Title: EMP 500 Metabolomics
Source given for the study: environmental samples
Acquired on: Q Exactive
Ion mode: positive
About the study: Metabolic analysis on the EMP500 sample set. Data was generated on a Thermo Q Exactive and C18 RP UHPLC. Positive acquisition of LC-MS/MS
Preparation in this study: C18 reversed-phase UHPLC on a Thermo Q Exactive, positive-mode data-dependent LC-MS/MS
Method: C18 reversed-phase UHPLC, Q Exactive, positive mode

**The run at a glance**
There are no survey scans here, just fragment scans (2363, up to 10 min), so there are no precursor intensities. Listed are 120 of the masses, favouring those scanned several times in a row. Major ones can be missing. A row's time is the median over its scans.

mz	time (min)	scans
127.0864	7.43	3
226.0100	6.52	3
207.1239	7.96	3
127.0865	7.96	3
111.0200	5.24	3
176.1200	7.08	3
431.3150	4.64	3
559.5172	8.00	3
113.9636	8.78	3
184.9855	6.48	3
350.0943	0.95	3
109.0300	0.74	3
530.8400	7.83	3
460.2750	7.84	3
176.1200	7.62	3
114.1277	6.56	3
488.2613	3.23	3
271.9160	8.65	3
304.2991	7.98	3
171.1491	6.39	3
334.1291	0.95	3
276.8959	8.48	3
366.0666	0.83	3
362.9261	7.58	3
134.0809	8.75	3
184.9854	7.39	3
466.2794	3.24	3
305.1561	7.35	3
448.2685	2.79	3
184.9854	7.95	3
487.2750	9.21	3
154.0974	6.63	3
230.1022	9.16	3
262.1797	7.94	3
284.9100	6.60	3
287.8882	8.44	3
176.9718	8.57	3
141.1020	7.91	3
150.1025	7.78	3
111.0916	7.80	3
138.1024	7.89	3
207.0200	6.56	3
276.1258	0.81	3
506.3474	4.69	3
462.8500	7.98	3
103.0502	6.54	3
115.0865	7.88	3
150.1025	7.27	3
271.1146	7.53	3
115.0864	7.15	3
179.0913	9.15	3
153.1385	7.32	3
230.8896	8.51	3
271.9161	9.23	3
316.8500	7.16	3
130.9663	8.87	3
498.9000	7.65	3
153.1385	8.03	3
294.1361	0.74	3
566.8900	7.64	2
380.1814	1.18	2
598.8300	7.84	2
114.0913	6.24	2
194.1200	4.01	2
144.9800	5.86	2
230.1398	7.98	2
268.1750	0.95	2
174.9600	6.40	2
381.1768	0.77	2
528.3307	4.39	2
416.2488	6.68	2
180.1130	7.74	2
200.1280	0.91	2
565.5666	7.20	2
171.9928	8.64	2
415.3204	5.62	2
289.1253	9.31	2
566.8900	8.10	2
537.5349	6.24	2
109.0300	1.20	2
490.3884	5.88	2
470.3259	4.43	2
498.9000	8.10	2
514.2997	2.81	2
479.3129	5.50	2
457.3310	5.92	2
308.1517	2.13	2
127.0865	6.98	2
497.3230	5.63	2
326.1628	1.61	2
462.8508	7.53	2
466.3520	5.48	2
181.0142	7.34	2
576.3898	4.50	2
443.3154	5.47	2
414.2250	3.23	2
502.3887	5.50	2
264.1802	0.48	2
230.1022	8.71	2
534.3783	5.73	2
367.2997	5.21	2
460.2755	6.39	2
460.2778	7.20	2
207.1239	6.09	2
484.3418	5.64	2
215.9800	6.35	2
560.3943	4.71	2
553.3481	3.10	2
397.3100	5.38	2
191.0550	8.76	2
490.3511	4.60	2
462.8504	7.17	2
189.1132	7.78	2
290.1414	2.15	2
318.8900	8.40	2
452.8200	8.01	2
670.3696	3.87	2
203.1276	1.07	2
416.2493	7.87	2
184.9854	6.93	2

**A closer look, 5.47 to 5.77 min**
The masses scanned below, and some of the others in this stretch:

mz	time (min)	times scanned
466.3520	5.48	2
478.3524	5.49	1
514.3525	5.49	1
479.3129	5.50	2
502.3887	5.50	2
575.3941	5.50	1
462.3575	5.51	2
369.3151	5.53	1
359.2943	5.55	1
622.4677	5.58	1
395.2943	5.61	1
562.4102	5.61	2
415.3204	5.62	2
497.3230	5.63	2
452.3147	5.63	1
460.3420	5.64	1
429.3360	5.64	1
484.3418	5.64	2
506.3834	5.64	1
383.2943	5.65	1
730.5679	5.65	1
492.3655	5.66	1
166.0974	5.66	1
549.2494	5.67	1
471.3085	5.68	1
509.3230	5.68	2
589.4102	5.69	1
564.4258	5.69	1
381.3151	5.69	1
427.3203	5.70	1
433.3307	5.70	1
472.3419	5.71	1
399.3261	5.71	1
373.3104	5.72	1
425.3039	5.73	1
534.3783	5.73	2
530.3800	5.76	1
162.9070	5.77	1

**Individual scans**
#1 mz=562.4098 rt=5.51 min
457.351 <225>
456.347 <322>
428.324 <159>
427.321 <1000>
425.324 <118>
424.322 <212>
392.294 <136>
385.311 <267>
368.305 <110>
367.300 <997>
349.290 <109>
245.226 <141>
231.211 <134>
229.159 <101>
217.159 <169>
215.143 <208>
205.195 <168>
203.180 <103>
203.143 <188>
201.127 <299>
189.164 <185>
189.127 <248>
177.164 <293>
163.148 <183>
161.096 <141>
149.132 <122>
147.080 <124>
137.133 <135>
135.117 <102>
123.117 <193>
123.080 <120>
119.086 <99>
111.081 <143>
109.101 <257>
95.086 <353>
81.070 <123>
Composition C33H56NO6+; not identified further.
Peak assignments:
457.351 = C26H49O6+
456.347 = C29H46NO3+
427.321 = C28H43O3+
385.311 = C26H41O2+
367.300 = C26H39O+
245.226 = C18H29+
231.211 = C17H27+
229.159 = C16H21O+
217.159 = C15H21O+
215.143 = C15H19O+
205.195 = C15H25+
203.180 = C15H23+
203.143 = C14H19O+
201.127 = C14H17O+
189.164 = C14H21+
189.127 = C13H17O+
177.164 = C13H21+
163.148 = C12H19+
161.096 = C11H13O+
149.132 = C11H17+
147.080 = C10H11O+
137.133 = C10H17+
135.117 = C10H15+
123.117 = C9H15+
123.080 = C8H11O+
119.086 = C9H11+
111.081 = C7H11O+
109.101 = C8H13+
95.086 = C7H11+
81.070 = C6H9+

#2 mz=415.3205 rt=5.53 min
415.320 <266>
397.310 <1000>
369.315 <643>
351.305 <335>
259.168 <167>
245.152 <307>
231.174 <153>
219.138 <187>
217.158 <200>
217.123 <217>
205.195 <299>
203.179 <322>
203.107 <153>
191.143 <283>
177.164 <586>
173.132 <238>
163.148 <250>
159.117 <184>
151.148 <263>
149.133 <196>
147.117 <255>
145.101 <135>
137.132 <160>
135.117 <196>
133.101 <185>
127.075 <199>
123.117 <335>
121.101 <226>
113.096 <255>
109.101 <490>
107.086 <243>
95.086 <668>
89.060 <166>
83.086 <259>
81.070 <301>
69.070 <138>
C27H43O3+; most likely C27H42O3 as [M+H]+. No structure assigned.
Chance of each structure for C27H42O3 [M+H]+:
CCC1(C)CCCC2(C)C1CCC1(C)C2CC(O)C2(C)C3=C(CCC12)C(C)OC3=O 11%
7-Nor-Ergosterolide, C=C(CCC(C)C1CCC2C3=C(CCC21C)C1(C)CCC(O)CC1C(=O)O3)C(C)C 6%
CCC1(C)CCCC2(C)C1CCC1(C)C3CC(O)C4=C(C(=O)OC4C)C3(C)CCC21 4%
other 79%
Peak assignments:
415.320 = C27H43O3+ (precursor)
397.310 = C27H41O2+ (H2O lost)
369.315 = C26H41O+ (CH2O2 lost)
351.305 = C26H39+ (CH2O2 + H2O lost)
259.168 = C17H23O2+
245.152 = C16H21O2+
231.174 = C16H23O+
219.138 = C14H19O2+
217.158 = C15H21O+
217.123 = C14H17O2+
205.195 = C15H25+
203.179 = C15H23+
203.107 = C13H15O2+
191.143 = C13H19O+
177.164 = C13H21+
173.132 = C13H17+
163.148 = C12H19+
159.117 = C12H15+
151.148 = C11H19+
149.133 = C11H17+
147.117 = C11H15+
145.101 = C11H13+
137.132 = C10H17+
135.117 = C10H15+
133.101 = C10H13+
127.075 = C7H11O2+
123.117 = C9H15+
121.101 = C9H13+
113.096 = C7H13O+
109.101 = C8H13+
107.086 = C8H11+
95.086 = C7H11+
83.086 = C6H11+
81.070 = C6H9+
69.070 = C5H9+

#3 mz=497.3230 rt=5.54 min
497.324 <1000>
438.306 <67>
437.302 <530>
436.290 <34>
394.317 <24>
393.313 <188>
C29H46NaO5+; most likely C29H46O5 as [M+Na]+. No structure assigned.
Peak assignments:
497.324 = C29H46NaO5+ (precursor)
437.302 = C27H42NaO3+ (C2H4O2 lost)
393.313 = C26H42NaO+

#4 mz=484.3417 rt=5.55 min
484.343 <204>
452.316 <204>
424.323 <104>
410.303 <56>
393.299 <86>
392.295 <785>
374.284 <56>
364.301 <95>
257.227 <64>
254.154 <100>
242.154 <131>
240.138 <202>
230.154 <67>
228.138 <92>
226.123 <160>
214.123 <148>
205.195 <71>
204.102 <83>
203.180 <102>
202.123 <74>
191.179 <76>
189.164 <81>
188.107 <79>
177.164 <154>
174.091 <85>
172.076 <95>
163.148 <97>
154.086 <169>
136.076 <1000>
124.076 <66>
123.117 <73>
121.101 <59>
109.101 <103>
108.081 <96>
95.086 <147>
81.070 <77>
Composition C30H46NO4+; not identified further.
Peak assignments:
484.343 = C30H46NO4+ (precursor)
452.316 = C29H42NO3+ (CH4O lost)
424.323 = C28H42NO2+ (C2H4O2 lost)
410.303 = C27H40NO2+ (C3H6O2 lost)
392.295 = C27H38NO+ (C3H8O3 lost)
374.284 = C27H36N+
364.301 = C26H38N+
257.227 = C19H29+
254.154 = C17H20NO+
242.154 = C16H20NO+
240.138 = C16H18NO+
230.154 = C15H20NO+
228.138 = C15H18NO+
226.123 = C15H16NO+
214.123 = C14H16NO+
205.195 = C15H25+
204.102 = C12H14NO2+
203.180 = C15H23+
202.123 = C13H16NO+
191.179 = C14H23+
189.164 = C14H21+
188.107 = C12H14NO+
177.164 = C13H21+
174.091 = C11H12NO+
172.076 = C11H10NO+
163.148 = C12H19+
154.086 = C8H12NO2+
136.076 = C8H10NO+
124.076 = C7H10NO+
123.117 = C9H15+
121.101 = C9H13+
109.101 = C8H13+
108.081 = C7H10N+
95.086 = C7H11+
81.070 = C6H9+

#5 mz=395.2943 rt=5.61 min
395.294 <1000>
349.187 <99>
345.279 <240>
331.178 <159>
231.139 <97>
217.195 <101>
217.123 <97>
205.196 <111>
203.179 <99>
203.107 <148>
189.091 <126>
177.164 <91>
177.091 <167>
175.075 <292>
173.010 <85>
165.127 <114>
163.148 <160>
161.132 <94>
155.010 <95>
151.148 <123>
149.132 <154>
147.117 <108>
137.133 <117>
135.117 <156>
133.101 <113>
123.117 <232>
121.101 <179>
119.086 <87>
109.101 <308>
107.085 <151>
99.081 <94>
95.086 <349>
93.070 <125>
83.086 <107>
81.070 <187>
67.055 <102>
Composition C27H39O2+; not identified further. Possibly formed in the source.
Peak assignments:
395.294 = C27H39O2+ (precursor)
345.279 = C23H37O2+ (C4H2 lost)
231.139 = C15H19O2+
217.195 = C16H25+
217.123 = C14H17O2+
205.196 = C15H25+
203.179 = C15H23+
203.107 = C13H15O2+
189.091 = C12H13O2+
177.164 = C13H21+
177.091 = C11H13O2+
175.075 = C11H11O2+
165.127 = C11H17O+
163.148 = C12H19+
161.132 = C12H17+
151.148 = C11H19+
149.132 = C11H17+
147.117 = C11H15+
137.133 = C10H17+
135.117 = C10H15+
133.101 = C10H13+
123.117 = C9H15+
121.101 = C9H13+
119.086 = C9H11+
109.101 = C8H13+
107.085 = C8H11+
99.081 = C6H11O+
95.086 = C7H11+
93.070 = C7H9+
83.086 = C6H11+
81.070 = C6H9+
67.055 = C5H7+

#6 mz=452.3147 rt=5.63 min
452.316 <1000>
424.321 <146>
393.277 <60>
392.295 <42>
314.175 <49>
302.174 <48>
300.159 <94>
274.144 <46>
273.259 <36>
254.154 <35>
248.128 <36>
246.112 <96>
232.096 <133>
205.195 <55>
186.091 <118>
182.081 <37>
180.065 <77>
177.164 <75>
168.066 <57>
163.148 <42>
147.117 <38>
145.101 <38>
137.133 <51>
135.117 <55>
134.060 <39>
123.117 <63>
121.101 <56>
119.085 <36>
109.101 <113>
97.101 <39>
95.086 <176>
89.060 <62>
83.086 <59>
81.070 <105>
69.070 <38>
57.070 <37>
Composition C29H42NO3+; not identified further.
Peak assignments:
452.316 = C29H42NO3+ (precursor)
424.321 = C28H42NO2+ (CO lost)
393.277 = C27H37O2+ (C2H5NO lost)
392.295 = C27H38NO+ (C2H4O2 lost)
314.175 = C19H24NO3+
302.174 = C18H24NO3+
300.159 = C18H22NO3+
274.144 = C16H20NO3+
273.259 = C20H33+
254.154 = C17H20NO+
248.128 = C14H18NO3+
246.112 = C14H16NO3+
232.096 = C13H14NO3+
205.195 = C15H25+
186.091 = C12H12NO+
182.081 = C9H12NO3+
180.065 = C9H10NO3+
177.164 = C13H21+
168.066 = C8H10NO3+
163.148 = C12H19+
147.117 = C11H15+
145.101 = C11H13+
137.133 = C10H17+
135.117 = C10H15+
134.060 = C8H8NO+
123.117 = C9H15+
121.101 = C9H13+
119.085 = C9H11+
109.101 = C8H13+
97.101 = C7H13+
95.086 = C7H11+
83.086 = C6H11+
81.070 = C6H9+
69.070 = C5H9+
57.070 = C4H9+

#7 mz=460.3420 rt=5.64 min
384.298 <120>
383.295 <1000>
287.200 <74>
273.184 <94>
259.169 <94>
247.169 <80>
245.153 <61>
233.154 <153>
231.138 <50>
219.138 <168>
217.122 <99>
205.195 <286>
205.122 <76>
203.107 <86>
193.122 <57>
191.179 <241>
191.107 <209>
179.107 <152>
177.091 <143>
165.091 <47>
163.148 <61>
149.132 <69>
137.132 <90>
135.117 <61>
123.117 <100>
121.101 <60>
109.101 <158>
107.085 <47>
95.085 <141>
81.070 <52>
Composition C28H46NO4+; not identified further.
Peak assignments:
383.295 = C26H39O2+ (C2H7NO2 lost)
287.200 = C19H27O2+
273.184 = C18H25O2+
259.169 = C17H23O2+
247.169 = C16H23O2+
245.153 = C16H21O2+
233.154 = C15H21O2+
231.138 = C15H19O2+
219.138 = C14H19O2+
217.122 = C14H17O2+
205.195 = C15H25+
205.122 = C13H17O2+
203.107 = C13H15O2+
193.122 = C12H17O2+
191.179 = C14H23+
191.107 = C12H15O2+
179.107 = C11H15O2+
177.091 = C11H13O2+
165.091 = C10H13O2+
163.148 = C12H19+
149.132 = C11H17+
137.132 = C10H17+
135.117 = C10H15+
123.117 = C9H15+
121.101 = C9H13+
109.101 = C8H13+
107.085 = C8H11+
95.085 = C7H11+
81.070 = C6H9+

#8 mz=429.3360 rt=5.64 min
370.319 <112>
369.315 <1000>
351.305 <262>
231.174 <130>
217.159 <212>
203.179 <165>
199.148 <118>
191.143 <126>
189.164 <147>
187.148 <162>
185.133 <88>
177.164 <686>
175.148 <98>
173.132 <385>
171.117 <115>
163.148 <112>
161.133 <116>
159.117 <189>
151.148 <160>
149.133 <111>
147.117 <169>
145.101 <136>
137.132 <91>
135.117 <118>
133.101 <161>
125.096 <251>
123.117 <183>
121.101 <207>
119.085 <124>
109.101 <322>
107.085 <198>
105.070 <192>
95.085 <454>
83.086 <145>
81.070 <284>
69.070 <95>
Level 3: related to the [M+H]+ ion of 2a-Acetoxy-3,22-stictandione, CC(=O)OC1CC2(C)C(CCC3(C)C2CCC2C4(C)CCC(C)(C)C(=O)C4CCC23C)C(C)(C)C1=O, with -C4H6O (-70.0419 Da). Formula C28H44O3, [M+H]+. The link is tentative.
Peak assignments:
369.315 = C26H41O+ (C2H4O2 lost)
351.305 = C26H39+ (C2H6O3 lost)
203.179 = C15H23+
199.148 = C15H19+
189.164 = C14H21+
187.148 = C14H19+
177.164 = C13H21+
175.148 = C13H19+
173.132 = C13H17+
163.148 = C12H19+
161.133 = C12H17+
159.117 = C12H15+
149.133 = C11H17+
147.117 = C11H15+
145.101 = C11H13+
137.132 = C10H17+
135.117 = C10H15+
133.101 = C10H13+
125.096 = C8H13O+
123.117 = C9H15+
121.101 = C9H13+
119.085 = C9H11+
109.101 = C8H13+
107.085 = C8H11+
105.070 = C8H9+
95.085 = C7H11+
83.086 = C6H11+
81.070 = C6H9+
69.070 = C5H9+

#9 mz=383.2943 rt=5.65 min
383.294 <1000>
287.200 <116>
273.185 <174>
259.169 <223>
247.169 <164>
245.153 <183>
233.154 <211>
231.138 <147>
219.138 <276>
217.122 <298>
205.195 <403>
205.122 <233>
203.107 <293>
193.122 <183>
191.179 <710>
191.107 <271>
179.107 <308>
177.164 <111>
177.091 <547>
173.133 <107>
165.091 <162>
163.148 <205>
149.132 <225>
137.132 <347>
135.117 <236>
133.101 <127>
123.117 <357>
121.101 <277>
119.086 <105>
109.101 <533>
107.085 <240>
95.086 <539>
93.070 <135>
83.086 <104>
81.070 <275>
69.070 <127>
Composition C26H39O2+; not identified further.
Peak assignments:
383.294 = C26H39O2+ (precursor)
287.200 = C19H27O2+ (C7H12 lost)
273.185 = C18H25O2+
259.169 = C17H23O2+
247.169 = C16H23O2+
245.153 = C16H21O2+
233.154 = C15H21O2+
231.138 = C15H19O2+
219.138 = C14H19O2+
217.122 = C14H17O2+
205.195 = C15H25+
205.122 = C13H17O2+
203.107 = C13H15O2+
193.122 = C12H17O2+
191.179 = C14H23+
191.107 = C12H15O2+
179.107 = C11H15O2+
177.164 = C13H21+
177.091 = C11H13O2+
173.133 = C13H17+
165.091 = C10H13O2+
163.148 = C12H19+
149.132 = C11H17+
137.132 = C10H17+
135.117 = C10H15+
133.101 = C10H13+
123.117 = C9H15+
121.101 = C9H13+
119.086 = C9H11+
109.101 = C8H13+
107.085 = C8H11+
95.086 = C7H11+
93.070 = C7H9+
83.086 = C6H11+
81.070 = C6H9+
69.070 = C5H9+

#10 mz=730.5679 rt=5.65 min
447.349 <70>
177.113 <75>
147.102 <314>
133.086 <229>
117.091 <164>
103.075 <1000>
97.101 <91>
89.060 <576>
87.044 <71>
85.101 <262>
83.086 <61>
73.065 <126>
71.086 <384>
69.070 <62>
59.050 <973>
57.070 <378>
C37H80NO12+; most likely C37H76O12 as [M+NH4]+. No structure assigned. Likely class: Organooxygen compounds.
Chance of each structure for C37H76O12 [M+NH4]+:
CCCCCCCCCCCCCCOCCOCCOCCOCCOCCOCCOCCOCCOCCOCCOCCOC (in silico) 19%
CCCCCCCCCCCCCCCOCCOCCOCCOCCOCCOCCOCCOCCOCCOCCOCCO 5%
other 76%
Peak assignments:
177.113 = C8H17O4+
147.102 = C7H15O3+
133.086 = C6H13O3+
117.091 = C6H13O2+
103.075 = C5H11O2+
97.101 = C7H13+
89.060 = C4H9O2+
87.044 = C4H7O2+
85.101 = C6H13+
83.086 = C6H11+
73.065 = C4H9O+
71.086 = C5H11+
69.070 = C5H9+
59.050 = C3H7O+
57.070 = C4H9+

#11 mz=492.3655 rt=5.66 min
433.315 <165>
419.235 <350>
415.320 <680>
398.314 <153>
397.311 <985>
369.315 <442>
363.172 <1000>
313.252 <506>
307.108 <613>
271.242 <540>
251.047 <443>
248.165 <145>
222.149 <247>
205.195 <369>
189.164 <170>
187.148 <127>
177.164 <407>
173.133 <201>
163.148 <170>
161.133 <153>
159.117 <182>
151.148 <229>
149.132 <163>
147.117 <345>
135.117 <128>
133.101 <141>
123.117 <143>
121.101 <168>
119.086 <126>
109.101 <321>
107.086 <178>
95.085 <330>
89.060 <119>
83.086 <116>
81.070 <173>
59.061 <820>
Ion formula probably C29H50NO5+. A better scan would help confirm this.
Peak assignments:
415.320 = C27H43O3+ (C2H7NO2 lost)
397.311 = C27H41O2+
369.315 = C26H41O+
313.252 = C22H33O+
271.242 = C20H31+
248.165 = C15H22NO2+
222.149 = C13H20NO2+
205.195 = C15H25+
189.164 = C14H21+
187.148 = C14H19+
177.164 = C13H21+
173.133 = C13H17+
163.148 = C12H19+
161.133 = C12H17+
159.117 = C12H15+
151.148 = C11H19+
149.132 = C11H17+
147.117 = C11H15+
135.117 = C10H15+
133.101 = C10H13+
123.117 = C9H15+
121.101 = C9H13+
119.086 = C9H11+
109.101 = C8H13+
107.086 = C8H11+
95.085 = C7H11+
83.086 = C6H11+
81.070 = C6H9+

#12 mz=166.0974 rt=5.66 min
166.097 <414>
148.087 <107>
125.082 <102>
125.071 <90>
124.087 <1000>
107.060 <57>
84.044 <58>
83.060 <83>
C8H12N3O+; most likely C8H11N3O as [M+H]+. No structure assigned.
Chance of each structure for C8H11N3O [M+H]+:
N-(2,5-dimethylpyrimidin-4-yl)acetamide, CC(=O)Nc1nc(C)ncc1C (in silico) 9%
CC(=O)Nc1cnc(C)nc1C (in silico) 4%
CC(=O)Nc1nc(C)cnc1C (in silico) 4%
other 83%
Peak assignments:
166.097 = C8H12N3O+ (precursor)
148.087 = C8H10N3+ (H2O lost)
125.071 = C6H9N2O+ (C2H3N lost)
124.087 = C6H10N3+ (C2H2O lost)
107.060 = C6H7N2+ (C2H5NO lost)
84.044 = C4H6NO+ (C4H6N2 lost)
83.060 = C4H7N2+ (C4H5NO lost)

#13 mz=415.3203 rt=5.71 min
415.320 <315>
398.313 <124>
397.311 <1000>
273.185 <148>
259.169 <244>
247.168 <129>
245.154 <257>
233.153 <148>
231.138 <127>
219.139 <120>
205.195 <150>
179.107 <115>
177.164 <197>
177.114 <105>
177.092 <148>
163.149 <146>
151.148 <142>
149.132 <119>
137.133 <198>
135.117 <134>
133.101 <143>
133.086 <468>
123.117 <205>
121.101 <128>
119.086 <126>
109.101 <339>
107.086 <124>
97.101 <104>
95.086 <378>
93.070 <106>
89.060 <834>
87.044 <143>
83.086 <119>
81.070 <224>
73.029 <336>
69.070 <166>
Composition C27H43O3+; not identified further.
Peak assignments:
415.320 = C27H43O3+ (precursor)
397.311 = C27H41O2+ (H2O lost)
273.185 = C18H25O2+
259.169 = C17H23O2+
247.168 = C16H23O2+
245.154 = C16H21O2+
233.153 = C15H21O2+
231.138 = C15H19O2+
219.139 = C14H19O2+
205.195 = C15H25+
179.107 = C11H15O2+
177.164 = C13H21+
177.092 = C11H13O2+
163.149 = C12H19+
151.148 = C11H19+
149.132 = C11H17+
137.133 = C10H17+
135.117 = C10H15+
133.101 = C10H13+
123.117 = C9H15+
121.101 = C9H13+
119.086 = C9H11+
109.101 = C8H13+
107.086 = C8H11+
97.101 = C7H13+
95.086 = C7H11+
93.070 = C7H9+
87.044 = C4H7O2+
83.086 = C6H11+
81.070 = C6H9+
73.029 = C3H5O2+
69.070 = C5H9+

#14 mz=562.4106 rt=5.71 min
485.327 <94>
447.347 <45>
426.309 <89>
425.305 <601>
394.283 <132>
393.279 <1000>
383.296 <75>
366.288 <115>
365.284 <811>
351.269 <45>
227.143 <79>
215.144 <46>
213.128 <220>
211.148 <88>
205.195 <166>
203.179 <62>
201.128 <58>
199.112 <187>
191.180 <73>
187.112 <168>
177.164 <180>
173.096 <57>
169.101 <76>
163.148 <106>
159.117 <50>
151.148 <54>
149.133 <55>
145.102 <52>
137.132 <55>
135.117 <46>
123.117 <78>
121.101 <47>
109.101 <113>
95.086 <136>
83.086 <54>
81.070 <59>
C33H56NO6+; most likely C33H52O6 as [M+NH4]+. No structure assigned. Some main peaks are unassigned, so the spectrum may be mixed.

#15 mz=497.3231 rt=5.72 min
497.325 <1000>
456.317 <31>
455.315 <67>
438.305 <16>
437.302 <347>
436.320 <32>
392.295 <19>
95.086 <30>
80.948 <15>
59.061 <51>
C29H46NaO5+; most likely C29H46O5 as [M+Na]+. No structure assigned.
Peak assignments:
497.325 = C29H46NaO5+ (precursor)
437.302 = C27H42NaO3+ (C2H4O2 lost)
95.086 = C7H11+

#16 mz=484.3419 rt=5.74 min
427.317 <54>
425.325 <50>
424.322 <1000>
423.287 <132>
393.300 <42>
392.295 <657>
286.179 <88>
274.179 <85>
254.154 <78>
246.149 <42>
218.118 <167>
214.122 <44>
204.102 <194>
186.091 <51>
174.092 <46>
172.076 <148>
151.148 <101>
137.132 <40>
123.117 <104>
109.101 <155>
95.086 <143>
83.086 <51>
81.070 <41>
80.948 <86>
C30H46NO4+; most likely C30H45NO4 as [M+H]+. No structure assigned.
Peak assignments:
424.322 = C28H42NO2+ (C2H4O2 lost)
423.287 = C28H39O3+ (C2H7NO lost)
392.295 = C27H38NO+ (C3H8O3 lost)
286.179 = C18H24NO2+
274.179 = C17H24NO2+
254.154 = C17H20NO+
246.149 = C15H20NO2+
218.118 = C13H16NO2+
214.122 = C14H16NO+
204.102 = C12H14NO2+
186.091 = C12H12NO+
174.092 = C11H12NO+
172.076 = C11H10NO+
151.148 = C11H19+
137.132 = C10H17+
123.117 = C9H15+
109.101 = C8H13+
95.086 = C7H11+
83.086 = C6H11+
81.070 = C6H9+

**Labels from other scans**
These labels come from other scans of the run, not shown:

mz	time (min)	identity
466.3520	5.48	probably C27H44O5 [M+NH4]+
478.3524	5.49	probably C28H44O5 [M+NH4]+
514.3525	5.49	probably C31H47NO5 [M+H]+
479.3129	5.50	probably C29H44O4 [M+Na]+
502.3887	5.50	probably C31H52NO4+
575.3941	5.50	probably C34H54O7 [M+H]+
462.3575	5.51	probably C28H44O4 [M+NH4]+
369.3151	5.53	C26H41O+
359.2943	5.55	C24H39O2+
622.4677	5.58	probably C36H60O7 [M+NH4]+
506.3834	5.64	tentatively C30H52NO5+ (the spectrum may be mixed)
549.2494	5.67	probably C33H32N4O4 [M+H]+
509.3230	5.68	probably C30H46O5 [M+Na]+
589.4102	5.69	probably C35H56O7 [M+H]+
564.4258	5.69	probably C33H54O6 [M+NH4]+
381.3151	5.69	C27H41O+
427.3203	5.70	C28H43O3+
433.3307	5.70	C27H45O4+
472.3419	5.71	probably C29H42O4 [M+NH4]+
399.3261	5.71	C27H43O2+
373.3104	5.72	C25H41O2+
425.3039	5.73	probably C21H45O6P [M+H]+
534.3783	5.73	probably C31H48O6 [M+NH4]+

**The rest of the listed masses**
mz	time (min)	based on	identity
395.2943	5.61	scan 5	C27H39O2+
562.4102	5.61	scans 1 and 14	probably C33H52O6 [M+NH4]+ (the spectrum may be mixed)
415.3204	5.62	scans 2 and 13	probably C27H42O3 [M+H]+
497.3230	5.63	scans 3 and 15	probably C29H46O5 [M+Na]+
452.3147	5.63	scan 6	C29H42NO3+
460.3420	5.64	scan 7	C28H46NO4+
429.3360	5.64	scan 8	probably C28H44O3 [M+H]+
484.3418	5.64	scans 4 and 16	probably C30H45NO4 [M+H]+
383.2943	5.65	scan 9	C26H39O2+
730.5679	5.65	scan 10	probably C37H76O12 [M+NH4]+
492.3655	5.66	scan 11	tentatively C29H50NO5+
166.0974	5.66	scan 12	probably C8H11N3O [M+H]+
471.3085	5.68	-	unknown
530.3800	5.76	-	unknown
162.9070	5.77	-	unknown